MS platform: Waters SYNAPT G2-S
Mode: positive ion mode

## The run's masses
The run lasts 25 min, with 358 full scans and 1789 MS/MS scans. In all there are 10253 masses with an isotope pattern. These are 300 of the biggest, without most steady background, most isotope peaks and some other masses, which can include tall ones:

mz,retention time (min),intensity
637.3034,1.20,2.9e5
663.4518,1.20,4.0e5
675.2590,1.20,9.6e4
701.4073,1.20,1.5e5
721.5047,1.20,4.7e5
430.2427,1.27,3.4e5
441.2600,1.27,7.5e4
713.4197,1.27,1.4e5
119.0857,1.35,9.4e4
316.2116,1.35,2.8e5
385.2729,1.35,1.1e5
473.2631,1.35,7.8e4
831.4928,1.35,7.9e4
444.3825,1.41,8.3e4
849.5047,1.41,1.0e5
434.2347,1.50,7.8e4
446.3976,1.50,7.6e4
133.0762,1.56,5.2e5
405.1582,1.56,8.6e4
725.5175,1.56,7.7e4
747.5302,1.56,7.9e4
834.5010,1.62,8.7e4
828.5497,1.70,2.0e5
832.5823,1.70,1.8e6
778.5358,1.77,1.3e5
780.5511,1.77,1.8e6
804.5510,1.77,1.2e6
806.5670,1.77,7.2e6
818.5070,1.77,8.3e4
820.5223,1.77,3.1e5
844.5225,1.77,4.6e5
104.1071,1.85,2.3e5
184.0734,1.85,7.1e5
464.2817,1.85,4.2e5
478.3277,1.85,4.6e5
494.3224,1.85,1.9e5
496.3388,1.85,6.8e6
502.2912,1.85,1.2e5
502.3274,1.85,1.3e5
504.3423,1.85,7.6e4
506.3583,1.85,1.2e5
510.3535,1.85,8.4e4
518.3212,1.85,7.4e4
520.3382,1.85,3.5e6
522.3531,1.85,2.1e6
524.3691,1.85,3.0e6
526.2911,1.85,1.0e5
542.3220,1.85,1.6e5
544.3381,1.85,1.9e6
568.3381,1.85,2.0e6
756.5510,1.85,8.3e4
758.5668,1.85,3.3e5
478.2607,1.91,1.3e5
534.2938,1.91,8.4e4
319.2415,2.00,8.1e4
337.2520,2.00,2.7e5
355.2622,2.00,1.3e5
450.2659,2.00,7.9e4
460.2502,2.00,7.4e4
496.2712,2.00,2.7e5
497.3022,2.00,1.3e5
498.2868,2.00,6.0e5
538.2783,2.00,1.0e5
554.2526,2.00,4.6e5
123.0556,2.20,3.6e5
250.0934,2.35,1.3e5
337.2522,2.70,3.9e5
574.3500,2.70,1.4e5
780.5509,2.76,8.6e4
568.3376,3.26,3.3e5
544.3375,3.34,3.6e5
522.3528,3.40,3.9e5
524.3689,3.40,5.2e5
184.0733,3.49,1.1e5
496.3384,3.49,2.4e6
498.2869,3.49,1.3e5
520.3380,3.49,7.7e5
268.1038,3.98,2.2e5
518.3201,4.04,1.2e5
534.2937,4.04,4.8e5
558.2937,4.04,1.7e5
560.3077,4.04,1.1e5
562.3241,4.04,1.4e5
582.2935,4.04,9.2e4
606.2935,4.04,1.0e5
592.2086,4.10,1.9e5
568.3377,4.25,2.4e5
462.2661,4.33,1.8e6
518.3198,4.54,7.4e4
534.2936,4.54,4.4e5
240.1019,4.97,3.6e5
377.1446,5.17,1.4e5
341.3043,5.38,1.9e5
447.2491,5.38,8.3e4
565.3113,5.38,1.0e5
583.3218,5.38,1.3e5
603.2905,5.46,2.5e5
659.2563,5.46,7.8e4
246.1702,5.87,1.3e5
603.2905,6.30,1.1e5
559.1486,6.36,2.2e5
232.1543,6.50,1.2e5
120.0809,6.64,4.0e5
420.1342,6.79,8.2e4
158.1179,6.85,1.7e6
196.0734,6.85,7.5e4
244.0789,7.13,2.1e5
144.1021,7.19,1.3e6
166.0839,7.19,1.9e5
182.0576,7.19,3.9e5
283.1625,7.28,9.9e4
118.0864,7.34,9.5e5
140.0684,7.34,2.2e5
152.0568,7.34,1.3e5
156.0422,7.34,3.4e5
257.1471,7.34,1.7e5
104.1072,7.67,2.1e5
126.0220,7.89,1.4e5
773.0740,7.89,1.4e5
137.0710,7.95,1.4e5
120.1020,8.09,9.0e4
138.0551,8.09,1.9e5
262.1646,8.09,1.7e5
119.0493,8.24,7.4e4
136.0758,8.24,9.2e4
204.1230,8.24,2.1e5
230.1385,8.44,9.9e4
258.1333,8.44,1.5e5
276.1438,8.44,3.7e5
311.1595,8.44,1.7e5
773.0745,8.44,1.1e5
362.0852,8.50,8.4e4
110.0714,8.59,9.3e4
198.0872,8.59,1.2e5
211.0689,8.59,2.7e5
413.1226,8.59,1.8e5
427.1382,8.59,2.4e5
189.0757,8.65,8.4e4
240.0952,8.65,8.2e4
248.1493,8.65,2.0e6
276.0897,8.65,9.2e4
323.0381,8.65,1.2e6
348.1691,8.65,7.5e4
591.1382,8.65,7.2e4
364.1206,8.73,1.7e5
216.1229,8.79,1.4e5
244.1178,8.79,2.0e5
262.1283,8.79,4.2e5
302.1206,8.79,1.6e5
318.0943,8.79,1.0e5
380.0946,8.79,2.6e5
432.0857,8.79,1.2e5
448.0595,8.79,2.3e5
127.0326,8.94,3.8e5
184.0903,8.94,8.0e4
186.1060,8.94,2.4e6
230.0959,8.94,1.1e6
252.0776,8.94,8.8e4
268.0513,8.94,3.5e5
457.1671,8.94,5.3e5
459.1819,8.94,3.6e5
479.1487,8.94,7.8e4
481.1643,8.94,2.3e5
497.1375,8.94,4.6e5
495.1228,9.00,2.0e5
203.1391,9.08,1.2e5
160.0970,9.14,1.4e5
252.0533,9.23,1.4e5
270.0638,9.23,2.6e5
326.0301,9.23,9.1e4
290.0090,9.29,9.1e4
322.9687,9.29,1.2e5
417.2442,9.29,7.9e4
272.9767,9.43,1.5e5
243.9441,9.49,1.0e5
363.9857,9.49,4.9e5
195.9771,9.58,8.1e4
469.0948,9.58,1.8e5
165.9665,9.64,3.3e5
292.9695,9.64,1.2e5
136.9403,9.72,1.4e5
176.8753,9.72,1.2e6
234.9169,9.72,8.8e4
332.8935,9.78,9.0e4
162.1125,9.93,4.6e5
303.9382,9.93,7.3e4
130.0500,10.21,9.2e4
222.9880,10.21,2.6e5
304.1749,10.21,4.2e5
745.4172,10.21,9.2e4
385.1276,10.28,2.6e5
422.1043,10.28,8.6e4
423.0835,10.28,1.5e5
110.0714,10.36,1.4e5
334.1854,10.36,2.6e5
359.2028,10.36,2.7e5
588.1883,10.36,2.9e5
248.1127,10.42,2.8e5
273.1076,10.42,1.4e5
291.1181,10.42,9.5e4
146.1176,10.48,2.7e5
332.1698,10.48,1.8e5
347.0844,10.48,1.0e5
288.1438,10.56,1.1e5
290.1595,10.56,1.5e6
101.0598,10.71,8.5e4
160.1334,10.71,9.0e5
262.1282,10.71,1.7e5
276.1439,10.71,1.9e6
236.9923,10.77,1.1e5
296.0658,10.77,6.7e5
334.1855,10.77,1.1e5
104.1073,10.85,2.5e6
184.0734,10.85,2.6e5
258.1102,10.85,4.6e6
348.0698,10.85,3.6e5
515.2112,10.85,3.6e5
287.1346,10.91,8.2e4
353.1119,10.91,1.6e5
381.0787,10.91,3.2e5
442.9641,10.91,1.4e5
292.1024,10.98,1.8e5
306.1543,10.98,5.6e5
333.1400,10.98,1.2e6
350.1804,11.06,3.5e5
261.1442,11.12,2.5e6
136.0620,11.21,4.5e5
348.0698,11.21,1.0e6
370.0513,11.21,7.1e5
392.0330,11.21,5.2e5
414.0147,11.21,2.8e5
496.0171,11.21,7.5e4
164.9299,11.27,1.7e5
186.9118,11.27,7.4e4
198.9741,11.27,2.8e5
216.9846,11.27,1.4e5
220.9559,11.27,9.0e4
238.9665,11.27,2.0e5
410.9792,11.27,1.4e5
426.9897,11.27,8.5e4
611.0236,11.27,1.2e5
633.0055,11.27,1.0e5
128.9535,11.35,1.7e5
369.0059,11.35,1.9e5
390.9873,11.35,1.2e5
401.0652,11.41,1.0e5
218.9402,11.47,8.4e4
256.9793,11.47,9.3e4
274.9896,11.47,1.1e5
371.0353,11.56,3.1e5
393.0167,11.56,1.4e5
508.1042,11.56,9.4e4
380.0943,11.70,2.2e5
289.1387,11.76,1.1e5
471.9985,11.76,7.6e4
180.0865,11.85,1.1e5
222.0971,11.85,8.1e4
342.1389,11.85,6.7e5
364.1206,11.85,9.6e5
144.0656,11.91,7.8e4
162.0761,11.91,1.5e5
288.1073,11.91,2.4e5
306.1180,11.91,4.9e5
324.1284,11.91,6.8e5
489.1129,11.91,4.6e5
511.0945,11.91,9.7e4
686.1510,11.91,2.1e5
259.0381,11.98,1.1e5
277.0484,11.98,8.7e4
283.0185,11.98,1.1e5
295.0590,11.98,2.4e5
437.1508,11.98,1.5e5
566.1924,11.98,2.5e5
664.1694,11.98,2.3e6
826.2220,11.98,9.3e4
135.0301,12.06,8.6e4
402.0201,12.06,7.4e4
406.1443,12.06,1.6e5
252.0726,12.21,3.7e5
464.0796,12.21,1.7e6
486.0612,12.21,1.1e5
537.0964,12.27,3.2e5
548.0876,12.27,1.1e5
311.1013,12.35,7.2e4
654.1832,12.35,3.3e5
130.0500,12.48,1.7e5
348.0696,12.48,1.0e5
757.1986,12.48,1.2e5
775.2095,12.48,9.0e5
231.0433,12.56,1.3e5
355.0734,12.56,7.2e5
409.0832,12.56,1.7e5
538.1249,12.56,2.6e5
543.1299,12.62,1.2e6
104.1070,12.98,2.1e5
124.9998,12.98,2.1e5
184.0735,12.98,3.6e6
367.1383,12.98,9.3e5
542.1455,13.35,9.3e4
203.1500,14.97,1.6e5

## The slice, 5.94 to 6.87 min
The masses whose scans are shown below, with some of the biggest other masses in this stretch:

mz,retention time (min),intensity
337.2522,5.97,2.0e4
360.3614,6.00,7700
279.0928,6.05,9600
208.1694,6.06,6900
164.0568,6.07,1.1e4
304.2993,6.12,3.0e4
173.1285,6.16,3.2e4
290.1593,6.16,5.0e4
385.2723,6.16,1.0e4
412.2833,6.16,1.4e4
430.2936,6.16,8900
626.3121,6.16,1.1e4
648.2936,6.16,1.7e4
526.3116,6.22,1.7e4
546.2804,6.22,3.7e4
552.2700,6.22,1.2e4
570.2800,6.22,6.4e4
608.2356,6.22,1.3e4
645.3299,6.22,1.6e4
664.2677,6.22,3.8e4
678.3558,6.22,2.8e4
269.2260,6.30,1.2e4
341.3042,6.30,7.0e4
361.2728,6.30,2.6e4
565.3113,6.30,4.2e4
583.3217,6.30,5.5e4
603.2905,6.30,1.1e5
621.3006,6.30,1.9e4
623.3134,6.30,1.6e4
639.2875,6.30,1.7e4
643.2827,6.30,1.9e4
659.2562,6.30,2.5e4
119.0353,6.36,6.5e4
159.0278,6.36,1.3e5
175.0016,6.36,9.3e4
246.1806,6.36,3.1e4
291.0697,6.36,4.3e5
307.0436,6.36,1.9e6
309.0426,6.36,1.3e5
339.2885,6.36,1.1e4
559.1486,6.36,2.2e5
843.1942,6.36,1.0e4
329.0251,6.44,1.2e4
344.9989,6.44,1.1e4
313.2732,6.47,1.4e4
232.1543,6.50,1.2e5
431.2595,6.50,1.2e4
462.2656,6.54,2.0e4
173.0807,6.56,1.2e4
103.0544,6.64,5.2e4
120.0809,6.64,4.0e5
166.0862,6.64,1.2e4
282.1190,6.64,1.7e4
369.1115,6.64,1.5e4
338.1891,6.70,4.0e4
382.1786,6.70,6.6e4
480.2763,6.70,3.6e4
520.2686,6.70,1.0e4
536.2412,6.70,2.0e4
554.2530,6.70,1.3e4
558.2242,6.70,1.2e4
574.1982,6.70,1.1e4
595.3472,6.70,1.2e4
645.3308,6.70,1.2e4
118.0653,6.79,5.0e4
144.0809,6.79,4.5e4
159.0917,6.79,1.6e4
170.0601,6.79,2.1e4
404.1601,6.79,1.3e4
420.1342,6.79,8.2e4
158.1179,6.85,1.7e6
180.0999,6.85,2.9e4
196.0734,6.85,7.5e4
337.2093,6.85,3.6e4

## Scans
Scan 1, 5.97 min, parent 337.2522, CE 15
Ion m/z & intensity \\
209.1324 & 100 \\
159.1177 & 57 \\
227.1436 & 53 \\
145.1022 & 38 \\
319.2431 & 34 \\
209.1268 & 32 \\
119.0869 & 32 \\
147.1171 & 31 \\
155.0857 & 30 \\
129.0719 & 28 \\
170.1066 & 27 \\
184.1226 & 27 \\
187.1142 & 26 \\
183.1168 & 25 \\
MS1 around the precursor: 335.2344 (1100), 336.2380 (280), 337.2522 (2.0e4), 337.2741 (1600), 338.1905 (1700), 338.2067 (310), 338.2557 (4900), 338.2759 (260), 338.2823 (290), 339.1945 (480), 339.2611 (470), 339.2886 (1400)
Tentative composition C24H33O+. Another ion of the same compound would help confirm this. Some main peaks are unassigned, so the spectrum may be mixed.

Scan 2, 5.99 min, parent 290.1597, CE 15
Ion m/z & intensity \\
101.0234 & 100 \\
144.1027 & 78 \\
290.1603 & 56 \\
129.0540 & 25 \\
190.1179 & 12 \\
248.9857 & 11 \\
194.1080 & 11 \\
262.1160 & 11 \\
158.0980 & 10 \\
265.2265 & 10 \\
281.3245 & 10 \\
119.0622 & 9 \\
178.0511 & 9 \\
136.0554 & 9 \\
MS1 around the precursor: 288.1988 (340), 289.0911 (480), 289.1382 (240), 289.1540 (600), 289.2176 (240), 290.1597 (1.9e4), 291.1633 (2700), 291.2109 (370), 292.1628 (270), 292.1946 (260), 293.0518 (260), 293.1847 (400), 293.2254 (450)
Ion C13H24NO6+, likely [M+H]+ of C13H23NO6; structure open. This scan alone may not settle the call.
Candidates for C13H23NO6 [M+H]+, with the chance of each:
  CCOC(=O)CCC(=O)OC(CC(=O)[O-])C[N+](C)(C)C 0.46
  something else 0.54
Assigned peaks:
  101.0234: C4H5O3+
  129.0540: C6H9O3+
  144.1027: C7H14NO2+
  290.1603: C13H24NO6+ (precursor)

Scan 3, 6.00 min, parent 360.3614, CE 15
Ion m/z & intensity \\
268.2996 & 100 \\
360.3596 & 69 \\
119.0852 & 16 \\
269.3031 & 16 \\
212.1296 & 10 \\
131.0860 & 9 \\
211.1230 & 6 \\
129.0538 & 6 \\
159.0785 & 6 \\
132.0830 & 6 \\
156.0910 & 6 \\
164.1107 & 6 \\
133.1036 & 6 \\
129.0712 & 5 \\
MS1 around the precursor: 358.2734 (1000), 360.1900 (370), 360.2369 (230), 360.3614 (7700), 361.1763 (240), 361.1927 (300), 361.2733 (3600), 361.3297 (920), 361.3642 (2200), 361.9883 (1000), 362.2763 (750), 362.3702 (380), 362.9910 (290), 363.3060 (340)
[M]+ of C25H46N; a weak lead is Cetalkonium, CCCCCCCCCCCCCCCC[N+](C)(C)Cc1ccccc1 or something close to it. Class: Benzene and substituted derivatives.
Assigned peaks:
  119.0852: C9H11+
  131.0860: C10H11+
  268.2996: C18H38N+ (loss of C7H8)
  360.3596: C25H46N+ (precursor)

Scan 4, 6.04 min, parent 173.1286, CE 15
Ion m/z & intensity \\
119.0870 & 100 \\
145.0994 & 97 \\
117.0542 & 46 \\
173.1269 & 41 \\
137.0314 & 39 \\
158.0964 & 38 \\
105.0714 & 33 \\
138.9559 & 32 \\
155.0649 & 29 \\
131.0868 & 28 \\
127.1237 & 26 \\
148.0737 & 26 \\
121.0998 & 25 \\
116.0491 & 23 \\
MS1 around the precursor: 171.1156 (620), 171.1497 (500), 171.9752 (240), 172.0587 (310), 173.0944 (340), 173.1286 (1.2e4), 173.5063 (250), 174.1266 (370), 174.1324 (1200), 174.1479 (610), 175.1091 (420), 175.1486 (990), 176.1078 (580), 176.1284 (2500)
Tentative composition C8H17N2O2+. This scan alone may not settle the call. Some main peaks are unassigned, so the spectrum may be mixed.

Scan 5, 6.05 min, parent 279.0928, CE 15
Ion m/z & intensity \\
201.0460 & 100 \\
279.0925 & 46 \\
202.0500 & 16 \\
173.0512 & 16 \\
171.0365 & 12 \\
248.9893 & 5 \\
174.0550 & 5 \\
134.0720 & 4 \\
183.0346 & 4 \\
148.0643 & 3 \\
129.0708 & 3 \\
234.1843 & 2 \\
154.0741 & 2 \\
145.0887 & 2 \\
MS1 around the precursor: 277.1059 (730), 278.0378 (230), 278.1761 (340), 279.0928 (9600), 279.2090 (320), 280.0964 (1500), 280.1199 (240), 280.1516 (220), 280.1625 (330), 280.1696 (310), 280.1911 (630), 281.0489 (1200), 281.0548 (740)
[M+H]+ of C18H15OP; best candidate, uncertain: Triphenylphosphine oxide, O=P(c1ccccc1)(c1ccccc1)c1ccccc1. Class: Benzene and substituted derivatives. This scan alone may not settle the call.
Candidates for C18H15OP [M+H]+, with the chance of each:
  Triphenylphosphine oxide, O=P(c1ccccc1)(c1ccccc1)c1ccccc1 0.54
  something else 0.46
Assigned peaks:
  201.0460: C12H10OP+ (loss of C6H6)
  279.0925: C18H16OP+ (precursor)

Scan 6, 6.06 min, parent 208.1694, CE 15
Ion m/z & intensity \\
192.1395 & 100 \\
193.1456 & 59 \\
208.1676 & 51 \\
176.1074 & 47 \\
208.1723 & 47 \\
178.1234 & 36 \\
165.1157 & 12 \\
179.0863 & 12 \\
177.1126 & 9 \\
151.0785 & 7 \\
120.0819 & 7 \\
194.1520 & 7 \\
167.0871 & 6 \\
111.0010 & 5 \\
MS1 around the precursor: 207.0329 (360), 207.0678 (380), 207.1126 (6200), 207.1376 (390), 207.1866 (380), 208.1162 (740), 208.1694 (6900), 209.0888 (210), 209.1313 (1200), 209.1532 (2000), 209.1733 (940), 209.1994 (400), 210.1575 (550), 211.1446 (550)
Tentative composition C13H22NO+. This scan alone may not settle the call.

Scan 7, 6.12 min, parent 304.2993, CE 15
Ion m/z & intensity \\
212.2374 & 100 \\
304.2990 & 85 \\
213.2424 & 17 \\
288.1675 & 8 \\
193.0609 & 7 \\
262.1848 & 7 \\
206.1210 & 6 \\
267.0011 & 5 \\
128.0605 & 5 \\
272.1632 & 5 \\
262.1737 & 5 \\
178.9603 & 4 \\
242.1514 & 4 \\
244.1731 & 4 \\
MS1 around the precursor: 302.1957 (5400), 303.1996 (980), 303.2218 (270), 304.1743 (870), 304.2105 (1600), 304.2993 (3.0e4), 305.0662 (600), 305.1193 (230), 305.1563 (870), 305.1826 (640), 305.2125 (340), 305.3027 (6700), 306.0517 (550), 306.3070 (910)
[M]+ of C21H38N; a weak lead is Benzododecinium, CCCCCCCCCCCC[N+](C)(C)Cc1ccccc1 or something close to it. Class: Benzene and substituted derivatives.
Assigned peaks:
  212.2374: C14H30N+ (loss of C7H8)
  304.2990: C21H38N+ (precursor)

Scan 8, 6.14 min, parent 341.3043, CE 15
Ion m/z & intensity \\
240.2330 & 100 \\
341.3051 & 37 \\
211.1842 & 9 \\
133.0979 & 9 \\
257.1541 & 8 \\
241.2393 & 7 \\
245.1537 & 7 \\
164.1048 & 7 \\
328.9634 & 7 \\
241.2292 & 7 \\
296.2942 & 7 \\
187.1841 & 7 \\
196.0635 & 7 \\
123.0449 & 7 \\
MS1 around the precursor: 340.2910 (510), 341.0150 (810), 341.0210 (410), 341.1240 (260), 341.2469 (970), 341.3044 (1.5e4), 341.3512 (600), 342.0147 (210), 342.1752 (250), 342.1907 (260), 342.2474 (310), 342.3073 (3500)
Tentative composition C21H41O3+. May be an in-source fragment. Some main peaks are unassigned, so the spectrum may be mixed.

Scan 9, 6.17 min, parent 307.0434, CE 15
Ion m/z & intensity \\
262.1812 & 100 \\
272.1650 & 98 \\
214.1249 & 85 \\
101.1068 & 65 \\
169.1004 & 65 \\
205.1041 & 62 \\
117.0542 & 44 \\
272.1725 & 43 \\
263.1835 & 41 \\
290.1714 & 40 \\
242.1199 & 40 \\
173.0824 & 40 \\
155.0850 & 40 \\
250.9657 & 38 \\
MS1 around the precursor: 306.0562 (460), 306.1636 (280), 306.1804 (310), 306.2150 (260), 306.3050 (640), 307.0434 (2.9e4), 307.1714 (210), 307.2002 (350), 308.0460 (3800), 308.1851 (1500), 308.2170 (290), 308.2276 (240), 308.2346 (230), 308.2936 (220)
Small ions: 117.0542 C5H9O3+, 101.1068 C5H13N2+.

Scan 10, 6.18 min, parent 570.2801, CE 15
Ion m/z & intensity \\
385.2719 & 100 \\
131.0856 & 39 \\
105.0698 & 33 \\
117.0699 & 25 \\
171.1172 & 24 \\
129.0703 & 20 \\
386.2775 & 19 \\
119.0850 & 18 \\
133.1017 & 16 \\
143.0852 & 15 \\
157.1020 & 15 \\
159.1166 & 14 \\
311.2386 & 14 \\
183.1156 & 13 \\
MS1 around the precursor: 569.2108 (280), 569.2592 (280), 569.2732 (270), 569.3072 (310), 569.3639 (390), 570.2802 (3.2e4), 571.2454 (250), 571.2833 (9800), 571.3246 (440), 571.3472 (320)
C28H44NO9P, [M+H]+: LPS 22:6 or an isomer (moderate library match).
Assigned peaks:
  105.0698: C8H9+
  117.0699: C9H9+
  119.0850: C9H11+
  129.0703: C10H9+
  131.0856: C10H11+
  133.1017: C10H13+
  143.0852: C11H11+
  157.1020: C12H13+
  159.1166: C12H15+
  171.1172: C13H15+
  311.2386: C22H31O+

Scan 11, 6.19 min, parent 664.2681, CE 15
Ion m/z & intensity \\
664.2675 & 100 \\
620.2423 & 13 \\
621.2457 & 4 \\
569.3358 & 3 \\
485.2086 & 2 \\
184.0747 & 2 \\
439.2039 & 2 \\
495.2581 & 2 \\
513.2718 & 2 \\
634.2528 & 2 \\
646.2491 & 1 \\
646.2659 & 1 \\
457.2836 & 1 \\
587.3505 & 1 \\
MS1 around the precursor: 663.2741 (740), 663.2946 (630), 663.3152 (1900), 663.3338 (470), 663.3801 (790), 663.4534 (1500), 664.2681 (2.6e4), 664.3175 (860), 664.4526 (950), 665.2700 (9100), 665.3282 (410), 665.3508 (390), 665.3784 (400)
Tentative composition C30H39N7NaO9+.
Assigned peaks:
  513.2718: C27H37N4O6+
  620.2423: C28H35N7NaO8+ (loss of C2H4O)
  664.2675: C30H39N7NaO9+ (precursor)

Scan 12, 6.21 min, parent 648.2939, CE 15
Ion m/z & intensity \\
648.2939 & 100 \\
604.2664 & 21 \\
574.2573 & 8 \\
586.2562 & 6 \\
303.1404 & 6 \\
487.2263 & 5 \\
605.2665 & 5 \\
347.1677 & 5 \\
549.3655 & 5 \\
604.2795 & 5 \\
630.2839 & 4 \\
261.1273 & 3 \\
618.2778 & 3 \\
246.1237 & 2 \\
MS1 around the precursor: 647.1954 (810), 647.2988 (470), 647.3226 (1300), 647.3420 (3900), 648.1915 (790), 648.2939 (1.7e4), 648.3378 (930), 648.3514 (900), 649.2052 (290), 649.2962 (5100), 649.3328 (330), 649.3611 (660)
Precursor loses H2O to 630.2839.

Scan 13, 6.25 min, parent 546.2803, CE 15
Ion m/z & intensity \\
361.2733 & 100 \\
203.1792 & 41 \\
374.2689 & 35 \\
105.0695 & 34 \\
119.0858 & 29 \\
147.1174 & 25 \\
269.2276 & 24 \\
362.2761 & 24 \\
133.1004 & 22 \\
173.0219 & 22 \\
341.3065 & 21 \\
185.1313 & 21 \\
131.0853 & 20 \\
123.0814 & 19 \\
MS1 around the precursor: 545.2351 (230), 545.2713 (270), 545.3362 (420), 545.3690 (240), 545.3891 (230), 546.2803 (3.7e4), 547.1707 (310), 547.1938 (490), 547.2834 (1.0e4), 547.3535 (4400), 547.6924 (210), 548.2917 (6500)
Likely the lipid LPS 20:4 (C26H44NO9P, [M+H]+). This scan alone may not settle the call.
Assigned peaks:
  105.0695: C8H9+
  119.0858: C9H11+
  123.0814: C8H11O+
  131.0853: C10H11+
  133.1004: C10H13+
  147.1174: C11H15+
  173.0219: C3H10O6P+
  203.1792: C15H23+
  269.2276: C20H29+
  341.3065: C21H41O3+
  361.2733: C23H37O3+
  374.2689: C23H36NO3+

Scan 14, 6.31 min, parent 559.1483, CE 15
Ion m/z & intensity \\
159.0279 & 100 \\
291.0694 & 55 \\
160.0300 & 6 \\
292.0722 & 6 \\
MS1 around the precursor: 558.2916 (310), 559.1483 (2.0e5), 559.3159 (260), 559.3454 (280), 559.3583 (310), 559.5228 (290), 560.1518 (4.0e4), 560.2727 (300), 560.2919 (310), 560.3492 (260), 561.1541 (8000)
Composition C20H24N8NaO10+; not identified further. Class: Purine nucleosides.

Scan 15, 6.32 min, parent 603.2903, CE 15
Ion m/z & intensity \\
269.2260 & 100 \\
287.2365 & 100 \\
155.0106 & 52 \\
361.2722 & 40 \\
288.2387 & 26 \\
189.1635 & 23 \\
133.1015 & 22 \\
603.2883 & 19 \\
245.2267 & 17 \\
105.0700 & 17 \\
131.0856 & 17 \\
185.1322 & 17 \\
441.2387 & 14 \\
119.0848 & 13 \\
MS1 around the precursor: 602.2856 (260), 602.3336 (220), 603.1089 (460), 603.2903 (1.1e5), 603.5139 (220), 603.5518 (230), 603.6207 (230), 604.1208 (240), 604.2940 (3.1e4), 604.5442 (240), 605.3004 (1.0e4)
Tentative composition C29H48O11P+.
Assigned peaks:
  105.0700: C8H9+
  119.0848: C9H11+
  131.0856: C10H11+
  133.1015: C10H13+
  155.0106: C3H8O5P+
  185.1322: C14H17+
  189.1635: C14H21+
  245.2267: C18H29+
  269.2260: C20H29+
  287.2365: C20H31O+
  361.2722: C23H37O3+
  441.2387: C23H38O6P+
  603.2883: C29H48O11P+ (precursor)

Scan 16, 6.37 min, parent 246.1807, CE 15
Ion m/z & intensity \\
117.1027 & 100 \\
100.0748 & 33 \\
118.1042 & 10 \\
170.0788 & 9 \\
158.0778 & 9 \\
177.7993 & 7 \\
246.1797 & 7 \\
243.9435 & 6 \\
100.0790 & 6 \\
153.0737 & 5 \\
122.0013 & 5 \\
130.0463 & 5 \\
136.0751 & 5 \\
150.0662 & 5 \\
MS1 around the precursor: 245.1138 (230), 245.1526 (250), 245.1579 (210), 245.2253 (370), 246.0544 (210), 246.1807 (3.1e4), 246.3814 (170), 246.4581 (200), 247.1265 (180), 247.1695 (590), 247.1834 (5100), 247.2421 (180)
Tentative composition C11H24N3O3+. This spectrum alone may not be enough to confirm it.
Candidates for C11H24N3O3 [M]+, with the chance of each:
  C[N+](C)(C)CC(=O)NCCCCC(N)C(=O)O 0.18
  C[N+](C)(C)CC(=O)NC(CCCCN)C(=O)O (in silico) 0.04
  something else 0.78
Assigned peaks:
  100.0748: C5H10NO+
  117.1027: C5H13N2O+
  136.0751: C8H10NO+
  246.1797: C11H24N3O3+ (precursor)

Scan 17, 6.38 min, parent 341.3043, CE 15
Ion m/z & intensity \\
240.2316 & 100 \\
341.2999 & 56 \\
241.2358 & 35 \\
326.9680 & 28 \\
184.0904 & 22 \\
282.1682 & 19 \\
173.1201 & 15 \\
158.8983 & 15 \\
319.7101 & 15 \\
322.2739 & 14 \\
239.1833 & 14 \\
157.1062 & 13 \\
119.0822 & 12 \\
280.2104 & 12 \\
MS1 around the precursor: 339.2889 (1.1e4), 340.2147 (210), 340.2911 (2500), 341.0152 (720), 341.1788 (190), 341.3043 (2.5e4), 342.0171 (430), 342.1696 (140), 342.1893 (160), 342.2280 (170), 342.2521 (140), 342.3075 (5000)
Tentative composition C21H41O3+. May be an in-source fragment. Some main peaks are unassigned, so the spectrum may be mixed.

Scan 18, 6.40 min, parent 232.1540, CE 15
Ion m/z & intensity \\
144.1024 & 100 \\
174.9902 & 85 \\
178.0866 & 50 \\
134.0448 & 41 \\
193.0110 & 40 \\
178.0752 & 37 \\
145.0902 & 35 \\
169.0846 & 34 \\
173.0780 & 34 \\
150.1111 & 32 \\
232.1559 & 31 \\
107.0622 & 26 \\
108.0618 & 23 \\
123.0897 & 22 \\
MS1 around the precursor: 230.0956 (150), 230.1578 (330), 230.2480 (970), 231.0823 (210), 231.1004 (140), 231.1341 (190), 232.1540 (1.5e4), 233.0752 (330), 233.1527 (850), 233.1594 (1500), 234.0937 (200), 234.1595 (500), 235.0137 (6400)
Tentative composition C11H22NO4+. This scan alone may not settle the call. Some main peaks are unassigned, so the spectrum may be mixed.

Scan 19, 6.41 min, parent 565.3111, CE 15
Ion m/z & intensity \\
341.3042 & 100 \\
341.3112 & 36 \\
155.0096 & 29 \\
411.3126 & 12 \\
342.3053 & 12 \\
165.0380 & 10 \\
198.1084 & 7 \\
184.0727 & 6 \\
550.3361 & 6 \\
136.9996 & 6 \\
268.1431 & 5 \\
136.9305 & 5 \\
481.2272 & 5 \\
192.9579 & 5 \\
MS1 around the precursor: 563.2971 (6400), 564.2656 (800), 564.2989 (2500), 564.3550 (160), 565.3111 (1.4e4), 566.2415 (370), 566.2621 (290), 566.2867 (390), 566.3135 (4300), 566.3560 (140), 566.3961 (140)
Likely the lipid LPI 18:0 (C27H53O12P, [M+H-2H2O]+). Another ion of the same compound would help confirm this.
Assigned peaks:
  136.9996: C3H6O4P+
  155.0096: C3H8O5P+
  341.3042: C21H41O3+
  411.3126: C24H43O5+

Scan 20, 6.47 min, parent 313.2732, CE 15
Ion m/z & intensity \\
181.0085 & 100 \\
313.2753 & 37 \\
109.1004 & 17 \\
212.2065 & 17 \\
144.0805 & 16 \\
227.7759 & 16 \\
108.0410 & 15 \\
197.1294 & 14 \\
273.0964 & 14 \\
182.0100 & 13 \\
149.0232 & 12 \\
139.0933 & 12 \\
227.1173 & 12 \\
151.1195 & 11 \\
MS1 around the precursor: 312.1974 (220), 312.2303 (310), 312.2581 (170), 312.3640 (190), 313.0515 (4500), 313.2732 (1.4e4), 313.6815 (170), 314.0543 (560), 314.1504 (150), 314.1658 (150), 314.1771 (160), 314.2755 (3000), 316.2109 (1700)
Tentative composition C19H37O3+. This scan alone may not settle the call. Some main peaks are unassigned, so the spectrum may be mixed.

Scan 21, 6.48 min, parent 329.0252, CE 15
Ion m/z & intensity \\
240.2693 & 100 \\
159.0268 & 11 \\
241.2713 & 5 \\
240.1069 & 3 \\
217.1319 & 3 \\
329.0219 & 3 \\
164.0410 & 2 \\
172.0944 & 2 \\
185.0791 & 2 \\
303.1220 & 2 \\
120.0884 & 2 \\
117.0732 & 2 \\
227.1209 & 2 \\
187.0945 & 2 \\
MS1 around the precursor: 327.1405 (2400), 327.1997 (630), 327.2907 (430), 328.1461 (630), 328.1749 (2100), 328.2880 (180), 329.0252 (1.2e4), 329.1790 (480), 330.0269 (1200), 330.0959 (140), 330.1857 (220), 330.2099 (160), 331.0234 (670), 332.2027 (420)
Tentative composition C10H11KN4NaO5+. Another ion of the same compound would help confirm this. Some main peaks are unassigned, so the spectrum may be mixed.

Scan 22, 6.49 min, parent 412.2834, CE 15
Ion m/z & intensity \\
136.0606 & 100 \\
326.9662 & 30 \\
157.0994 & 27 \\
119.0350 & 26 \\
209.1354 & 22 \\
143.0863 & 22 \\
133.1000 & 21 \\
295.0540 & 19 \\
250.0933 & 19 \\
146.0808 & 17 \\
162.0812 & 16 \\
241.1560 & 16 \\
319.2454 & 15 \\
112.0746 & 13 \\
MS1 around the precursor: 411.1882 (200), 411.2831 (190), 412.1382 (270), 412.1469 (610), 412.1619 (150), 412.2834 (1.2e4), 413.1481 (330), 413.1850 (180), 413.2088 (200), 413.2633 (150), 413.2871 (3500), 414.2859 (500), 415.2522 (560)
Tentative composition C26H38NO3+. This scan alone may not settle the call. Some main peaks are unassigned, so the spectrum may be mixed.

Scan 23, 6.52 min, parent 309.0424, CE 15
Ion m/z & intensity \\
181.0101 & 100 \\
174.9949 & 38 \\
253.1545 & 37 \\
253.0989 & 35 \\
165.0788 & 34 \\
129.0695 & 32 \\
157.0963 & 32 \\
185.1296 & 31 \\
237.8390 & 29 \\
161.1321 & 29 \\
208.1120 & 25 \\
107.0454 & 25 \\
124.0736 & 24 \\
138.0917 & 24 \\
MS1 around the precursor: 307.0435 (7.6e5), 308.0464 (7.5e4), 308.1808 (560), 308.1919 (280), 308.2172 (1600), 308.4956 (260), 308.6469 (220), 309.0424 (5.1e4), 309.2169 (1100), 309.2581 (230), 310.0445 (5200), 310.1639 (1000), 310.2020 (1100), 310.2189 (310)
Small ions: 129.0695 C10H9+.

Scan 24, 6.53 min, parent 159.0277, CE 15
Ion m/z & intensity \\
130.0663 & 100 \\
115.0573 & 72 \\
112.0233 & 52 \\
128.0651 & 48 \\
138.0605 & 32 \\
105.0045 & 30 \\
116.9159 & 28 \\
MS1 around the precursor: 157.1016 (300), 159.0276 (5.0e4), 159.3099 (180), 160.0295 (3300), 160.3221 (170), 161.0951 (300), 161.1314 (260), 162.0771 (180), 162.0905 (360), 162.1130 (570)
This mass peaks at the same time as that of scan 14, which has this ion among its fragments, so it may be a piece formed before the scan. Without that clue: Tentative composition C5H4N4NaO+. Another ion of the same compound would help confirm this. Some main peaks are unassigned, so the spectrum may be mixed.

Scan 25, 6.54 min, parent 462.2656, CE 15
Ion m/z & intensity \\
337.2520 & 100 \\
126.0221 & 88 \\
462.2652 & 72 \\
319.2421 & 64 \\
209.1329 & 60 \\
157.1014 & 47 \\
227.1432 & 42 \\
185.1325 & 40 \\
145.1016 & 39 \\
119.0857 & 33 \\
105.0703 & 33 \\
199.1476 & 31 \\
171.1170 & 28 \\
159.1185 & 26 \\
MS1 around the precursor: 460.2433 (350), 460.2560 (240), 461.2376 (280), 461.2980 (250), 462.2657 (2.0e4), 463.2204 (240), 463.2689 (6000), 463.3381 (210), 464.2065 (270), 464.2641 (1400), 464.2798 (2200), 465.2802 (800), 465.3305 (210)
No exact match. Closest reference: FA 22:6 amide of taurine ([M+H]+ 436.2516), shifted by +26.0157 (+C2H2). That gives C26H39NO4S ([M+H]+). The link is tentative.
Assigned peaks:
  105.0703: C8H9+
  119.0857: C9H11+
  126.0221: C2H8NO3S+
  145.1016: C11H13+
  157.1014: C12H13+
  171.1170: C13H15+
  185.1325: C14H17+
  199.1476: C15H19+
  209.1329: C16H17+
  319.2421: C24H31+
  337.2520: C24H33O+
  462.2652: C26H40NO4S+ (precursor)

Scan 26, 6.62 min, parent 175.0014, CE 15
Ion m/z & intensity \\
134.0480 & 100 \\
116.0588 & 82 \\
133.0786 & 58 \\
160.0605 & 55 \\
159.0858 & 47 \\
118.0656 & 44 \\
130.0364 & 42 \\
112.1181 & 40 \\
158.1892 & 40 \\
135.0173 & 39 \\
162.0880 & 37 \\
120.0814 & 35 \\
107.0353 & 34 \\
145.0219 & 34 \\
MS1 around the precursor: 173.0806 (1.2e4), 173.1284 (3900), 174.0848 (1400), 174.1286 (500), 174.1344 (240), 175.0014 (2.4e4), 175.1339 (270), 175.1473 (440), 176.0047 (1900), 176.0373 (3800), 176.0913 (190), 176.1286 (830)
Tentative composition C5H4KN4O+. Another ion of the same compound would help confirm this. Some main peaks are unassigned, so the spectrum may be mixed.

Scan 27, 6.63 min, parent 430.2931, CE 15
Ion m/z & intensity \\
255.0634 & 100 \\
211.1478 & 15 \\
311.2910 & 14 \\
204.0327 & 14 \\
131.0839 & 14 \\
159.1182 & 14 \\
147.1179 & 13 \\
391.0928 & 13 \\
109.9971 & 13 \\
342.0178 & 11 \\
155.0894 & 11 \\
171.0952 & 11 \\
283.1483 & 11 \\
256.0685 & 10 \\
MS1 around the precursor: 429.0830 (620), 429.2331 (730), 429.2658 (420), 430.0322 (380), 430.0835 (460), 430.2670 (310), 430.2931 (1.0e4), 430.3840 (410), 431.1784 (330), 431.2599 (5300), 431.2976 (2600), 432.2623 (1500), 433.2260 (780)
Composition C26H40NO4+; not identified further. This scan alone may not settle the call. Some main peaks are unassigned, so the spectrum may be mixed.

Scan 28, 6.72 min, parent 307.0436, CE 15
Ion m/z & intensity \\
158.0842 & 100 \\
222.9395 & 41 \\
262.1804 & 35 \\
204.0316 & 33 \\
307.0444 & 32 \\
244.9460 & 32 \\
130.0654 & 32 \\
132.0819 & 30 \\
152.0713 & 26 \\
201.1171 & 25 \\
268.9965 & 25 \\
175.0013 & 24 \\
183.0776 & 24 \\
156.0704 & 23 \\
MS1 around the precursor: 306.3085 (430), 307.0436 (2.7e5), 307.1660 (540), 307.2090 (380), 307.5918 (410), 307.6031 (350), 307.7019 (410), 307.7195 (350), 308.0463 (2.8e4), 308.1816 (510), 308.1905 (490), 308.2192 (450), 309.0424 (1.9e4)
Precursor loses C5H8O4 to 175.0013.

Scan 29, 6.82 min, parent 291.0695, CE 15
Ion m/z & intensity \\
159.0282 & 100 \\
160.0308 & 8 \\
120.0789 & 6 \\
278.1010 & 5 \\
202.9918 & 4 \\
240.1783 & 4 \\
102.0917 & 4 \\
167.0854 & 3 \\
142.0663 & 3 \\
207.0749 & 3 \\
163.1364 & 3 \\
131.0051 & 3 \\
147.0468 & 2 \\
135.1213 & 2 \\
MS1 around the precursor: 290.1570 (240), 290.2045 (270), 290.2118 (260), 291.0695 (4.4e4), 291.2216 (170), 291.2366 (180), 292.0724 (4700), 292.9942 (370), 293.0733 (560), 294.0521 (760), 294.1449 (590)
This mass peaks at the same time as that of scan 14, which has this ion among its fragments, so it may be a piece broken off in the ion source. Without that clue: Tentative composition C10H12N4NaO5+. This spectrum alone may not be enough to confirm it.
Candidates for C10H12N4O5 [M+Na]+, with the chance of each:
  Inosine, O=c1nc[nH]c2c1ncn2C1OC(CO)C(O)C1O 0.43
  Allopurinol riboside, OCC1OC(n2ncc3c(O)ncnc32)C(O)C1O 0.05
  something else 0.52
Assigned peaks:
  159.0282: C5H4N4NaO+

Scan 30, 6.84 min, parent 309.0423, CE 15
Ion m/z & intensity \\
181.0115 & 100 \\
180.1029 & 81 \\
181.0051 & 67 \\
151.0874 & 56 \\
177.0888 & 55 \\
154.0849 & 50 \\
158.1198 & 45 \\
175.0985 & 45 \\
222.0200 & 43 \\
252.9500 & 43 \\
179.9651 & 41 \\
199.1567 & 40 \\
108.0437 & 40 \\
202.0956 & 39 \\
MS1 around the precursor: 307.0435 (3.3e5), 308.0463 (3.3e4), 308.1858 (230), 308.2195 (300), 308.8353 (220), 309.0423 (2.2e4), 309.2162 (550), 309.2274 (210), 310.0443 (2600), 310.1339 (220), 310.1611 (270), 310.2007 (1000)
Not annotated.

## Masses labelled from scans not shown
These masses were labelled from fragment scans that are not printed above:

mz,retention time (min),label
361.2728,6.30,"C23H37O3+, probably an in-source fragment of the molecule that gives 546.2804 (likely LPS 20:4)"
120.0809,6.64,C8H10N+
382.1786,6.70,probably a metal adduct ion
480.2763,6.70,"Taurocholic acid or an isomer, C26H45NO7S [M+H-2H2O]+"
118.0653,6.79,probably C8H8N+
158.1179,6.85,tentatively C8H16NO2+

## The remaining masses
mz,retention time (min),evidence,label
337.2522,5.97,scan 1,tentatively C24H33O+ (the spectrum may be mixed)
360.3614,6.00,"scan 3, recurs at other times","tentatively Cetalkonium or an isomer, C25H46N [M]+, usually a lab contaminant (perhaps background, or a peak's tail)"
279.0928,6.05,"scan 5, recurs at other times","tentatively Triphenylphosphine oxide, C18H15OP [M+H]+, usually a lab contaminant (perhaps background, or a peak's tail)"
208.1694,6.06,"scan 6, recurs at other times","tentatively C13H22NO+ (perhaps background, or a peak's tail)"
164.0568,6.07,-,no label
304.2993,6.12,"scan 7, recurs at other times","tentatively Benzododecinium or an isomer, C21H38N [M]+, usually a lab contaminant (perhaps background, or a peak's tail)"
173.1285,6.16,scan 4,tentatively C8H17N2O2+ (the spectrum may be mixed)
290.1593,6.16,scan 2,probably C13H23NO6 [M+H]+
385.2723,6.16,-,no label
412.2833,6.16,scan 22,tentatively C26H38NO3+ (the spectrum may be mixed)
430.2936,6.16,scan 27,probably C26H40NO4+ (the spectrum may be mixed)
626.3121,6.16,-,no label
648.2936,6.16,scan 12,no label
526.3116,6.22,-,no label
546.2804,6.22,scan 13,"likely LPS 20:4, C26H44NO9P [M+H]+"
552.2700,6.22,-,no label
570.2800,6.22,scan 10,"tentatively LPS 22:6 or an isomer, C28H44NO9P [M+H]+"
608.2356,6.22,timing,probably [M+K]+ of the molecule that gives 570.2800 (tentatively LPS 22:6 or an isomer)
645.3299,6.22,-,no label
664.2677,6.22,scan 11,tentatively C30H39N7NaO9+
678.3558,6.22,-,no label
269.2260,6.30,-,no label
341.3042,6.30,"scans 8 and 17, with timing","C21H41O3+, probably an in-source fragment of the molecule that gives 565.3113 (likely LPI 18:0)"
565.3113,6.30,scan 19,"likely LPI 18:0, C27H53O12P [M+H-2H2O]+"
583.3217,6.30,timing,probably [M+H-H2O]+ of the molecule that gives 565.3113 (likely LPI 18:0)
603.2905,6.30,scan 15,tentatively C29H48O11P+
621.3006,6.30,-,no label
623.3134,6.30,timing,probably [M+Na]+ of the molecule that gives 565.3113 (likely LPI 18:0)
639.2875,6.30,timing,probably [M+K]+ of the molecule that gives 565.3113 (likely LPI 18:0)
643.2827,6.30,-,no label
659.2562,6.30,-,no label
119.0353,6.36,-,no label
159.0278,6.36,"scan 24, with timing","C5H4N4NaO+, probably an in-source fragment of the molecule that gives 291.0697 (tentatively C10H12N4O5)"
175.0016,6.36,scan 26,tentatively C5H4KN4O+ (the spectrum may be mixed)
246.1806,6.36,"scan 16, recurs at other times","tentatively C11H24N3O3+ (perhaps background, or a peak's tail)"
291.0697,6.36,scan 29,"tentatively C10H12N4NaO5+, which with 307.0436, 559.1486 and 159.0278 fits [M+Na]+ of C10H12N4O5"
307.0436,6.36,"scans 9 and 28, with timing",probably [M+K]+ of the molecule that gives 291.0697 (tentatively C10H12N4O5)
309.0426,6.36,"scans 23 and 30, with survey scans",probably an isotope peak of 307.0436
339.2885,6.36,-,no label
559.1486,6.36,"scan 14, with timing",probably [2M+Na]+ of the molecule that gives 291.0697 (tentatively C10H12N4O5)
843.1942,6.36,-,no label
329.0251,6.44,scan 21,tentatively C10H11KN4NaO5+ (the spectrum may be mixed)
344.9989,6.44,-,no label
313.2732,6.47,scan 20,tentatively C19H37O3+ (the spectrum may be mixed)
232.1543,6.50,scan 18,tentatively C11H22NO4+ (the spectrum may be mixed)
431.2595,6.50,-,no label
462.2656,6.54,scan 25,probably C26H39NO4S [M+H]+
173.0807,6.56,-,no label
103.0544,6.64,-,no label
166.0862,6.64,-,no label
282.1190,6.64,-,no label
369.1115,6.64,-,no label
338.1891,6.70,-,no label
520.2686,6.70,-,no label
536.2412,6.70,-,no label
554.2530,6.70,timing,probably [M+K]+ of the molecule that gives 480.2763 (Taurocholic acid or an isomer)
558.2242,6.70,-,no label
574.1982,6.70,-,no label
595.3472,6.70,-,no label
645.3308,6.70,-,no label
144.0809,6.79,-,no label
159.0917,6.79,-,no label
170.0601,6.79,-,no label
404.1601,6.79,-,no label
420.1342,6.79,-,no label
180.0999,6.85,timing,probably [M+Na]+ of the molecule that gives 158.1179 (tentatively C8H15NO2)
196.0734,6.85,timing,probably [M+K]+ of the molecule that gives 158.1179 (tentatively C8H15NO2)
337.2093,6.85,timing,probably [2M+Na]+ of the molecule that gives 158.1179 (tentatively C8H15NO2)

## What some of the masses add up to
- At 6.22 min, 2 masses probably come from one molecule, likely LPS 20:4 (C26H44NO9P): 546.2804 [M+H]+ and 361.2728 fragment.
- At 6.22 min, 2 masses probably come from one molecule, tentatively LPS 22:6 or an isomer (C28H44NO9P): 570.2800 [M+H]+ and 608.2356 [M+K]+.
- At 6.30 min, 5 masses probably come from one molecule, likely LPI 18:0 (C27H53O12P): 565.3113 [M+H-2H2O]+, 623.3134 [M+Na]+, 639.2875 [M+K]+, 583.3217 [M+H-H2O]+ and 341.3042 fragment.
- At 6.36 min, 4 masses probably come from one molecule, C10H12N4O5: 291.0697 [M+Na]+, 307.0436 [M+K]+, 559.1486 [2M+Na]+ and 159.0278 fragment.
- At 6.70 min, 2 masses probably come from one molecule, Taurocholic acid or an isomer (C26H45NO7S): 480.2763 [M+H-2H2O]+ and 554.2530 [M+K]+.
- At 6.85 min, 4 masses probably come from one molecule, C8H15NO2: 158.1179 [M+H]+, 180.0999 [M+Na]+, 196.0734 [M+K]+ and 337.2093 [2M+Na]+.